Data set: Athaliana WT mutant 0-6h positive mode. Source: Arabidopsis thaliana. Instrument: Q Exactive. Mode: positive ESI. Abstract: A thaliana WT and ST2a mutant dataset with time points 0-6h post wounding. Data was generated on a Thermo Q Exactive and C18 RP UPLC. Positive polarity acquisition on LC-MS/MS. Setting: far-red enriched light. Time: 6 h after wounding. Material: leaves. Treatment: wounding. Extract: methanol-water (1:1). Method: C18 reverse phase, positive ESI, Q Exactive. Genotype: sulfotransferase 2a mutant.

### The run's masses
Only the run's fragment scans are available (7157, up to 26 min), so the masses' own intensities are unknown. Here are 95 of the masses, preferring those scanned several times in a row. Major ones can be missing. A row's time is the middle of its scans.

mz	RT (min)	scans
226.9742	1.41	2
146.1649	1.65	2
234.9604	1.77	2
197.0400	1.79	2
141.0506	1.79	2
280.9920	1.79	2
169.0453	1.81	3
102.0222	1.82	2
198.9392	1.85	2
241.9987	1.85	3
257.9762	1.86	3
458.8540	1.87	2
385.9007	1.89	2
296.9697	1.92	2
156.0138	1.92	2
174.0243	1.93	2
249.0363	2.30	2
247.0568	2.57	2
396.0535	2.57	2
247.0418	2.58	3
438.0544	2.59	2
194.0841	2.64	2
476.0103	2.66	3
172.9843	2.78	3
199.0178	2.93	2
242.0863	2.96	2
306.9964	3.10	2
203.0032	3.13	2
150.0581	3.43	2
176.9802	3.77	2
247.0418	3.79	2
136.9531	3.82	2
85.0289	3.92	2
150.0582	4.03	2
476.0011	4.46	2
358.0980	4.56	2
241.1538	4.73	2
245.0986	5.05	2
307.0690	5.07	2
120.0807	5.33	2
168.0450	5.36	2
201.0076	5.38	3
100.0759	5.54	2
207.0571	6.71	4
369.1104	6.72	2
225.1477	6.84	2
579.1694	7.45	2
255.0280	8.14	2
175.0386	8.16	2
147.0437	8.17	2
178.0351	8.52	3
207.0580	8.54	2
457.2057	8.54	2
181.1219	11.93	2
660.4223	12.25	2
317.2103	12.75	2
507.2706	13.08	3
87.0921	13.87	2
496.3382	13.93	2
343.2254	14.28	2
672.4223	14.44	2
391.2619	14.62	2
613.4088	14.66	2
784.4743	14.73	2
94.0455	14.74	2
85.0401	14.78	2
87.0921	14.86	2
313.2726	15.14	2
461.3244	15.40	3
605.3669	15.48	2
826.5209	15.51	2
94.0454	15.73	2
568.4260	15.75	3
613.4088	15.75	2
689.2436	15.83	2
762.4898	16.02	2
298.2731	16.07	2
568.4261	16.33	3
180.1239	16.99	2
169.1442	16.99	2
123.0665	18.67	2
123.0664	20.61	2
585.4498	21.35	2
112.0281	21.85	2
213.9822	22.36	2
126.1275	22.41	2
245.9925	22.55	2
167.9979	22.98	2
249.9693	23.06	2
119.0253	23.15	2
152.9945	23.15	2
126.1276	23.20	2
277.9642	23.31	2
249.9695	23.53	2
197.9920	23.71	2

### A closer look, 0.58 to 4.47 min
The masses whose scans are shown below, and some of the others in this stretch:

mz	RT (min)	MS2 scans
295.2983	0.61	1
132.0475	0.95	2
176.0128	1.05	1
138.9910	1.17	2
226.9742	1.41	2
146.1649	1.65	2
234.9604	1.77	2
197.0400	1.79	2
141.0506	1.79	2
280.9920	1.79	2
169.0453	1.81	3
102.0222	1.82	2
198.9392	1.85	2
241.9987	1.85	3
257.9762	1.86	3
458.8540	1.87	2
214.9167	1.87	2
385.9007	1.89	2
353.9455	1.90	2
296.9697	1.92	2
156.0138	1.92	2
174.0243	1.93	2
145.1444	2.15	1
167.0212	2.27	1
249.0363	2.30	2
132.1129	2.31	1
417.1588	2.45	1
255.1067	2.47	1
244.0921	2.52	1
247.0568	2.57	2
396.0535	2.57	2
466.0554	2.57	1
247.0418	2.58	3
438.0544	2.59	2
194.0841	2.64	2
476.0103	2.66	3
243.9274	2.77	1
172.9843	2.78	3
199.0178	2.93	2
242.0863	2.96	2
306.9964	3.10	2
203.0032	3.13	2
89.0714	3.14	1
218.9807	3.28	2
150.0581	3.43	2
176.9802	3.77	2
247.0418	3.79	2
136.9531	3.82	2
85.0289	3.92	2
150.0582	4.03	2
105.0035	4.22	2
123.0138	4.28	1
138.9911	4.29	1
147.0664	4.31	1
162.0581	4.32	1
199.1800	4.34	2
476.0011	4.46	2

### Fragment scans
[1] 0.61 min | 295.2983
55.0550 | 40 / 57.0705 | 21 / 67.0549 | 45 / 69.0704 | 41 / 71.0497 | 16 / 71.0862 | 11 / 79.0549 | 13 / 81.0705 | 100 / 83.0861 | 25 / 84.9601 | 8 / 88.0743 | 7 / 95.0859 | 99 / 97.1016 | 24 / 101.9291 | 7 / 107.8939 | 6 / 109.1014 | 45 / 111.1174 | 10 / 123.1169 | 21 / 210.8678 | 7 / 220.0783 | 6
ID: The ion is C20H39O+.
Peaks:
- 123.1169: C9H15+ (loss of C11H24O)
- 111.1174: C8H15+ (loss of C12H24O)
- 109.1014: C8H13+ (loss of C12H26O)
- 97.1016: C7H13+ (loss of C13H26O)
- 95.0859: C7H11+
- 83.0861: C6H11+
- 81.0705: C6H9+
- 79.0549: C6H7+
- 71.0862: C5H11+
- 71.0497: C4H7O+
- 69.0704: C5H9+
- 67.0549: C5H7+
- 57.0705: C4H9+
- 55.0550: C4H7+

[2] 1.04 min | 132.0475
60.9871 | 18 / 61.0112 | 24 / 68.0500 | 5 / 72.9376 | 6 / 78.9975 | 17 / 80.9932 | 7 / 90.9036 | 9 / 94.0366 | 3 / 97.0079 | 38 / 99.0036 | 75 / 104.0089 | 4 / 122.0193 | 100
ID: Tentative composition C5H10NOS+. Some main peaks are unassigned, so the spectrum may be mixed.

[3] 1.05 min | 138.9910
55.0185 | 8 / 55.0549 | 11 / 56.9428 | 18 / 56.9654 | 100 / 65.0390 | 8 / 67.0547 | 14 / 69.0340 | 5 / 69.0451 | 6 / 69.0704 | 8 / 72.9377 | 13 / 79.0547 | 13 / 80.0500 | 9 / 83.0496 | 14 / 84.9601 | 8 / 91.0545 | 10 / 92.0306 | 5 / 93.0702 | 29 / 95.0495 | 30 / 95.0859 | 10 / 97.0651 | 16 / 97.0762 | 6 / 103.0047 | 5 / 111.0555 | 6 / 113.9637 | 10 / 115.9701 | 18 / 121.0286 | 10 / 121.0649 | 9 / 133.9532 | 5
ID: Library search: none. Formula: undetermined.

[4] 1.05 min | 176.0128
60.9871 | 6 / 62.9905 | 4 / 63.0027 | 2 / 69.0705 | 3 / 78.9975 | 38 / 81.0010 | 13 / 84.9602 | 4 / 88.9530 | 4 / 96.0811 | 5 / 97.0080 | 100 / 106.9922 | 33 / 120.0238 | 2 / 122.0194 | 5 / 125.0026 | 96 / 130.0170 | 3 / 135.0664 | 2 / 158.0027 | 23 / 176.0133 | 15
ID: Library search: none. Formula: undetermined. Neutral losses: H2O to 158.0027.

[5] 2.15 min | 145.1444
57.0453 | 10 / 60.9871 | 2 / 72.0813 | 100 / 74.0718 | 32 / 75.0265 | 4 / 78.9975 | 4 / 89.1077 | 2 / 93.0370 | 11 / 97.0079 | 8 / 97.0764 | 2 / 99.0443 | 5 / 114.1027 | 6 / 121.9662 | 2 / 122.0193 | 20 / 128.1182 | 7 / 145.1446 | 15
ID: C6H17N4+; most likely C6H16N4 as [M+H]+. No structure assigned. Class: Organonitrogen compounds.
Ranked candidates for C6H16N4 [M+H]+:
- N6-Methylagmatine, CNC(=N)NCCCCN: 0.17
- other: 0.83
Peaks:
- 145.1446: C6H17N4+ precursor
- 128.1182: C6H14N3+ (loss of NH3)
- 114.1027: C5H12N3+ (loss of CH5N)
- 72.0813: C4H10N+ (loss of C2H7N3)
- 57.0453: C2H5N2+ (loss of C4H12N2)

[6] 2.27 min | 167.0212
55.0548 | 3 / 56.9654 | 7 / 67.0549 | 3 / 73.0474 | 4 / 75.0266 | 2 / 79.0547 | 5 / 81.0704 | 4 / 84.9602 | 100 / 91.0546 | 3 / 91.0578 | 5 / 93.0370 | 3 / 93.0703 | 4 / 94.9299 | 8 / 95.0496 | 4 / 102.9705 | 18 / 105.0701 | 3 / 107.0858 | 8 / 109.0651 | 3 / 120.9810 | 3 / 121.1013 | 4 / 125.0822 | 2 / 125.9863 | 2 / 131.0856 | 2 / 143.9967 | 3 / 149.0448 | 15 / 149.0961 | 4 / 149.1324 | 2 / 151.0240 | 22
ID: Likely calcium adduct ion: CaCH9N3O4+.

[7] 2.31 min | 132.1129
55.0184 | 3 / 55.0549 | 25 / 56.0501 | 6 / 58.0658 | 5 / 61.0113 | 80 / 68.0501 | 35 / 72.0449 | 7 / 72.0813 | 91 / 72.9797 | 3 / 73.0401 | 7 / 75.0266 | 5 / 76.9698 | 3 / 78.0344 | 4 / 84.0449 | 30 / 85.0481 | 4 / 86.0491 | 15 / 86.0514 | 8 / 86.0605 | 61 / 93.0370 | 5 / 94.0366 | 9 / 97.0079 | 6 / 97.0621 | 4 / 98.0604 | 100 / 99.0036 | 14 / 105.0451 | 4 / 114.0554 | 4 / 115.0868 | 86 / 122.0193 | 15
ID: Tentative composition C5H14N3O+.
Peaks:
- 115.0868: C5H11N2O+ (loss of NH3)
- 86.0605: C4H8NO+ (loss of CH6N2)
- 73.0401: C2H5N2O+ (loss of C3H9N)
- 72.0813: C4H10N+ (loss of CH4N2O)
- 72.0449: C3H6NO+ (loss of C2H8N2)
- 68.0501: C4H6N+
- 58.0658: C3H8N+ (loss of C2H6N2O)
- 56.0501: C3H6N+ (loss of C2H8N2O)
- 55.0549: C4H7+ (loss of CH7N3O)

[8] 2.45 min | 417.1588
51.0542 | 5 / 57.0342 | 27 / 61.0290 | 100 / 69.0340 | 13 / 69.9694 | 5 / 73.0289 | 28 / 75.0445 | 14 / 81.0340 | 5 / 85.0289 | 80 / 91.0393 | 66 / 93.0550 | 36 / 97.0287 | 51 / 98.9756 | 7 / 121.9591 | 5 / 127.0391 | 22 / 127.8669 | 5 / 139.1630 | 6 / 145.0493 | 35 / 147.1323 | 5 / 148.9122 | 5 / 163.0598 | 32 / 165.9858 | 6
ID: C15H29O13+; most likely C15H28O13 as [M+H]+. No structure assigned.
Peaks:
- 163.0598: C6H11O5+
- 145.0493: C6H9O4+
- 127.0391: C6H7O3+
- 97.0287: C5H5O2+
- 93.0550: C3H9O3+
- 91.0393: C3H7O3+
- 85.0289: C4H5O2+
- 81.0340: C5H5O+
- 75.0445: C3H7O2+
- 73.0289: C3H5O2+
- 69.0340: C4H5O+
- 61.0290: C2H5O2+
- 57.0342: C3H5O+

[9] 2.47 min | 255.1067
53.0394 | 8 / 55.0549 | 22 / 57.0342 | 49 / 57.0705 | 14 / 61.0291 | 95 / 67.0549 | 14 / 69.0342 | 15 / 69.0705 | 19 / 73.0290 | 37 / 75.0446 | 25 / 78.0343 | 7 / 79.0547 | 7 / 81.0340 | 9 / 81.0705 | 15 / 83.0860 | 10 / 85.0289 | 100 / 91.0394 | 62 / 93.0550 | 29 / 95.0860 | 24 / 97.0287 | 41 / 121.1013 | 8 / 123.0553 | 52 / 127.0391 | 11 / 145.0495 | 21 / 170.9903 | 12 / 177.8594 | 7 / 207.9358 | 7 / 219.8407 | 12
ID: C9H19O8+; most likely C9H18O8 as [M+H]+. No structure assigned.
Ranked candidates for C9H18O8 [M+H]+:
- OCC(O)COC1OC(CO)C(O)C(O)C1O: 0.18
- 2-(alpha-galactosyl)glycerol, OCC(CO)OC1OC(CO)C(O)C(O)C1O: 0.12
- other: 0.70
Peaks:
- 145.0495: C6H9O4+
- 127.0391: C6H7O3+
- 97.0287: C5H5O2+
- 95.0860: C7H11+
- 93.0550: C3H9O3+ (loss of C6H10O5)
- 91.0394: C3H7O3+ (loss of C6H12O5)
- 85.0289: C4H5O2+
- 83.0860: C6H11+ (loss of C3H8O8)
- 81.0705: C6H9+
- 81.0340: C5H5O+
- 79.0547: C6H7+
- 75.0446: C3H7O2+ (loss of C6H12O6)
- 73.0290: C3H5O2+ (loss of C6H14O6)
- 69.0705: C5H9+ (loss of C4H10O8)
- 69.0342: C4H5O+
- 67.0549: C5H7+
- 61.0291: C2H5O2+ (loss of C7H14O6)
- 57.0705: C4H9+ (loss of C5H10O8)
- 57.0342: C3H5O+ (loss of C6H14O7)
- 55.0549: C4H7+
- 53.0394: C4H5+

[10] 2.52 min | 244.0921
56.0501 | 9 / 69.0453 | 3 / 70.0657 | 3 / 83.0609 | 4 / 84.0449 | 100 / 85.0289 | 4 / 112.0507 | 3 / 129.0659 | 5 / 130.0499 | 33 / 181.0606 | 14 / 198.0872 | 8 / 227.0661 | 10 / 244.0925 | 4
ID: C9H14N3O5+; most likely C9H13N3O5 as [M+H]+. No structure assigned. Class: Carboxylic acids and derivatives.
Ranked candidates for C9H13N3O5 [M+H]+:
- gamma-Glutamyl-beta-cyanoalanine, N#CCC(NC(=O)CCC(N)C(=O)O)C(=O)O: 0.58
- other: 0.42
Peaks:
- 244.0925: C9H14N3O5+ precursor
- 227.0661: C9H11N2O5+ (loss of NH3)
- 198.0872: C8H12N3O3+ (loss of CH2O2)
- 181.0606: C8H9N2O3+ (loss of CH5NO2)
- 130.0499: C5H8NO3+ (loss of C4H6N2O2)
- 129.0659: C5H9N2O2+ (loss of C4H5NO3)
- 84.0449: C4H6NO+ (loss of C5H8N2O4)
- 56.0501: C3H6N+ (loss of C6H8N2O5)

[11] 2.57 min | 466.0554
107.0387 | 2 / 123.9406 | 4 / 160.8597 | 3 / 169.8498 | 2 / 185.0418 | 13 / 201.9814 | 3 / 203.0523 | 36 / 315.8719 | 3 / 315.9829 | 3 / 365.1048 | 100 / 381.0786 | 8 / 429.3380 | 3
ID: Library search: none. Ranked ion formulas (unconfirmed): C27H16NO3S2+ 0.09.

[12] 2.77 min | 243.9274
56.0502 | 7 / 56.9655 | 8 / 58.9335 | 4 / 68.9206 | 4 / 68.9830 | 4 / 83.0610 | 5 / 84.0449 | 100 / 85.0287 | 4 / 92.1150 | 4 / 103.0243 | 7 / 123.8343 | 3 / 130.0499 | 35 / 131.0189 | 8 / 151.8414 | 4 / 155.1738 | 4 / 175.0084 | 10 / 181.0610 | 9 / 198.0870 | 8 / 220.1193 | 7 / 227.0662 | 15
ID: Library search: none. Formula: undetermined.

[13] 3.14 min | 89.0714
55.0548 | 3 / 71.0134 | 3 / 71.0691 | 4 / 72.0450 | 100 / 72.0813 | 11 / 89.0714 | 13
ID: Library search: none. Formula: undetermined. Neutral losses: NH3 to 72.0450. By mass alone: 72.0450 C3H6NO+.

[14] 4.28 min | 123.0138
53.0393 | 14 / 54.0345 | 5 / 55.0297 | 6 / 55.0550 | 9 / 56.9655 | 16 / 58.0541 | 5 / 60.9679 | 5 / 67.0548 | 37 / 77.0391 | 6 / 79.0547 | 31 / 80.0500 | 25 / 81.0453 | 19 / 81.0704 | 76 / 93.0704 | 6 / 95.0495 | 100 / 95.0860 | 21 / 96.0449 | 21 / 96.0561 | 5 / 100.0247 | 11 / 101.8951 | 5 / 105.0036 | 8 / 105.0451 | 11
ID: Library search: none. Formula: undetermined. By mass alone: 77.0391 C6H5+.

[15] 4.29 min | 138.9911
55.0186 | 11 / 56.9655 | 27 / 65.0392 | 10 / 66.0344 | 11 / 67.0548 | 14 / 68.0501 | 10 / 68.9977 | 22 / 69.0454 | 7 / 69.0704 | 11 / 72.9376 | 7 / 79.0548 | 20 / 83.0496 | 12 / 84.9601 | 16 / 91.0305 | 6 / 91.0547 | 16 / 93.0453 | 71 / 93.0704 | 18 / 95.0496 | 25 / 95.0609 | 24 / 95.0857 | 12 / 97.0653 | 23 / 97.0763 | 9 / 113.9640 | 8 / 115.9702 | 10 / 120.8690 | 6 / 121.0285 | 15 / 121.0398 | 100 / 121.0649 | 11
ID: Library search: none. Formula: undetermined. Neutral losses: 3 H2O to 84.9601.

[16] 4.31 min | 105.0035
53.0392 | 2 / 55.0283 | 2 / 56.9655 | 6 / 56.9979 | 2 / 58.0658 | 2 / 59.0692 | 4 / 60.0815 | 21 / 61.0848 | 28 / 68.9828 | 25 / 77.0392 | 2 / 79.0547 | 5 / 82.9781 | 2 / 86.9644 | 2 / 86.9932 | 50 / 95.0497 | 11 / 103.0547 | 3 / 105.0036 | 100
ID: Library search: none. Formula: undetermined. Neutral losses: H2O to 86.9932, 2 H2O to 68.9828.

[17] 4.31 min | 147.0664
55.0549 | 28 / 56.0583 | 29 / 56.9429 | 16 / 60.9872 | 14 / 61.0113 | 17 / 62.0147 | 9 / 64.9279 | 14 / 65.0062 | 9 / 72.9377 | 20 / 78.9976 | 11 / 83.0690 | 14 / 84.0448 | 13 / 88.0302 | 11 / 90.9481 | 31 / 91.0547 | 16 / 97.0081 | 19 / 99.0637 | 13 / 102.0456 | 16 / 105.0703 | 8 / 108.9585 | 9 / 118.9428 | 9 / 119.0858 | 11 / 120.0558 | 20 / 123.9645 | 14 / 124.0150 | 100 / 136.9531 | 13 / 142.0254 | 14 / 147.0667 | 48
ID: Tentative composition C6H12NOS+. The selected precursor is its M+1 isotope peak.

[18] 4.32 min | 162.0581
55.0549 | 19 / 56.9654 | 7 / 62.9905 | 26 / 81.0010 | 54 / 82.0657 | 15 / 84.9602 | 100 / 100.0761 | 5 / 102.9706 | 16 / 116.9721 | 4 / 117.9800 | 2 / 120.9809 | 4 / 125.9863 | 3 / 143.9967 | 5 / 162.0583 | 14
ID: Tentative composition C6H12NO2S+.

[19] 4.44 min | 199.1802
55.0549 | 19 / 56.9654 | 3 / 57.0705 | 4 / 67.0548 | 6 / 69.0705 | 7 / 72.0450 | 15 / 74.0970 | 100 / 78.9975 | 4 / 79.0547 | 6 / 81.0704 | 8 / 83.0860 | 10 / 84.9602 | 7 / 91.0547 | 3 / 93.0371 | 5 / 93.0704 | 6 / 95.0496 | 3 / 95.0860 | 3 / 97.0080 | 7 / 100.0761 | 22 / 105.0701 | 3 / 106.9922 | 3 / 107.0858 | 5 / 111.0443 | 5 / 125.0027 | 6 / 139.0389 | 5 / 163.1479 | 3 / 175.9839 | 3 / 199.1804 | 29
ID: C11H23N2O+; most likely C11H22N2O as [M+H]+. No structure assigned.
Ranked candidates for C11H22N2O [M+H]+:
- 3-cyclohexyl-1,1-diethylurea, CCN(CC)C(=O)NC1CCCCC1: 0.22
- 3-(cyclopentylmethyl)-1,1-diethylurea, CCN(CC)C(=O)NCC1CCCC1: 0.04
- other: 0.74
Peaks:
- 199.1804: C11H23N2O+ precursor
- 107.0858: C8H11+
- 100.0761: C5H10NO+ (loss of C6H13N)
- 93.0704: C7H9+
- 83.0860: C6H11+ (loss of C5H12N2O)
- 81.0704: C6H9+ (loss of C5H14N2O)
- 79.0547: C6H7+
- 74.0970: C4H12N+ (loss of C7H11NO)
- 72.0450: C3H6NO+ (loss of C8H17N)
- 69.0705: C5H9+ (loss of C6H14N2O)
- 67.0548: C5H7+ (loss of C6H16N2O)
- 55.0549: C4H7+ (loss of C7H16N2O)

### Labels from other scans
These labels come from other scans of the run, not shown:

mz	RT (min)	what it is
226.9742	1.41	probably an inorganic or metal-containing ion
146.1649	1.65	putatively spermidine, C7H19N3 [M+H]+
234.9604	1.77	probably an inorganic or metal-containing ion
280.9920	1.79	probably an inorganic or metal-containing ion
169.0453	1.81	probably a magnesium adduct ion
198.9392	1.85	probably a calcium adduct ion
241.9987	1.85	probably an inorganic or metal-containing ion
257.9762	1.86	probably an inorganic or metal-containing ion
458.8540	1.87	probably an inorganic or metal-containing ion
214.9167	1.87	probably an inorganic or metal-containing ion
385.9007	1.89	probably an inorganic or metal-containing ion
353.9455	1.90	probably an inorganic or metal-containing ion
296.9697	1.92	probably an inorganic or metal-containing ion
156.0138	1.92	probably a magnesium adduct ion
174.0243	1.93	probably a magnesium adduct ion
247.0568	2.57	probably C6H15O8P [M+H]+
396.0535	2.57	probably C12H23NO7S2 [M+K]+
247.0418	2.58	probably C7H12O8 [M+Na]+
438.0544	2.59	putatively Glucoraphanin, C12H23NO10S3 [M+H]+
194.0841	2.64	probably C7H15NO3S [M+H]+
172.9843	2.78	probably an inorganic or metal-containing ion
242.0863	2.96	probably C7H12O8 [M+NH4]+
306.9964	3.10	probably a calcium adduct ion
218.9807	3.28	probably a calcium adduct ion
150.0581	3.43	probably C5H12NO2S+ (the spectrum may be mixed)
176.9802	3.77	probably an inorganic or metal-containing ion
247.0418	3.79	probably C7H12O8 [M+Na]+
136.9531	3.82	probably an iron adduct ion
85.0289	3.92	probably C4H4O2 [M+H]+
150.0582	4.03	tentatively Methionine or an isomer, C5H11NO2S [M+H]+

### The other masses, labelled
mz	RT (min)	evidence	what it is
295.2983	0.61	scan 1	C20H39O+
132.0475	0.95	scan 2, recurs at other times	tentatively C5H10NOS+ (the spectrum may be mixed) (perhaps background, or a peak's tail)
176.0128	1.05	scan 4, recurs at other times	not assigned (perhaps background, or a peak's tail)
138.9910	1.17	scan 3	not assigned
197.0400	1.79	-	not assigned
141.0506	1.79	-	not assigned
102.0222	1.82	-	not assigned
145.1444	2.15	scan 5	probably C6H16N4 [M+H]+
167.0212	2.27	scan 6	probably a calcium adduct ion
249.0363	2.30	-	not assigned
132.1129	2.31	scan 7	tentatively C5H14N3O+
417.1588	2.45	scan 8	probably C15H28O13 [M+H]+
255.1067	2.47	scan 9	probably C9H18O8 [M+H]+
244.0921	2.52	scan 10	probably C9H13N3O5 [M+H]+
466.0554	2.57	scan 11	not assigned
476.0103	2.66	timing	probably [M+K]+ of the molecule that gives 438.0544 (putatively Glucoraphanin)
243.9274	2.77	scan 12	not assigned
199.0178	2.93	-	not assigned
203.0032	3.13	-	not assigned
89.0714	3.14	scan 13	not assigned
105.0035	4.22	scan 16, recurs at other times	not assigned (perhaps background, or a peak's tail)
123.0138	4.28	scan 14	not assigned
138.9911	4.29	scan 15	not assigned
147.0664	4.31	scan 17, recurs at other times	perhaps an isotope peak of C6H12NOS+ (perhaps background, or a peak's tail)
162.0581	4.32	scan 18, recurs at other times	tentatively C6H12NO2S+ (perhaps background, or a peak's tail)
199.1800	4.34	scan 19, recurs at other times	probably C11H22N2O [M+H]+ (perhaps background, or a peak's tail)
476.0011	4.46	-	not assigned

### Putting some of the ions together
- At 2.59 min, 2 masses probably come from one molecule, putatively Glucoraphanin (C12H23NO10S3): 438.0544 [M+H]+ and 476.0103 [M+K]+.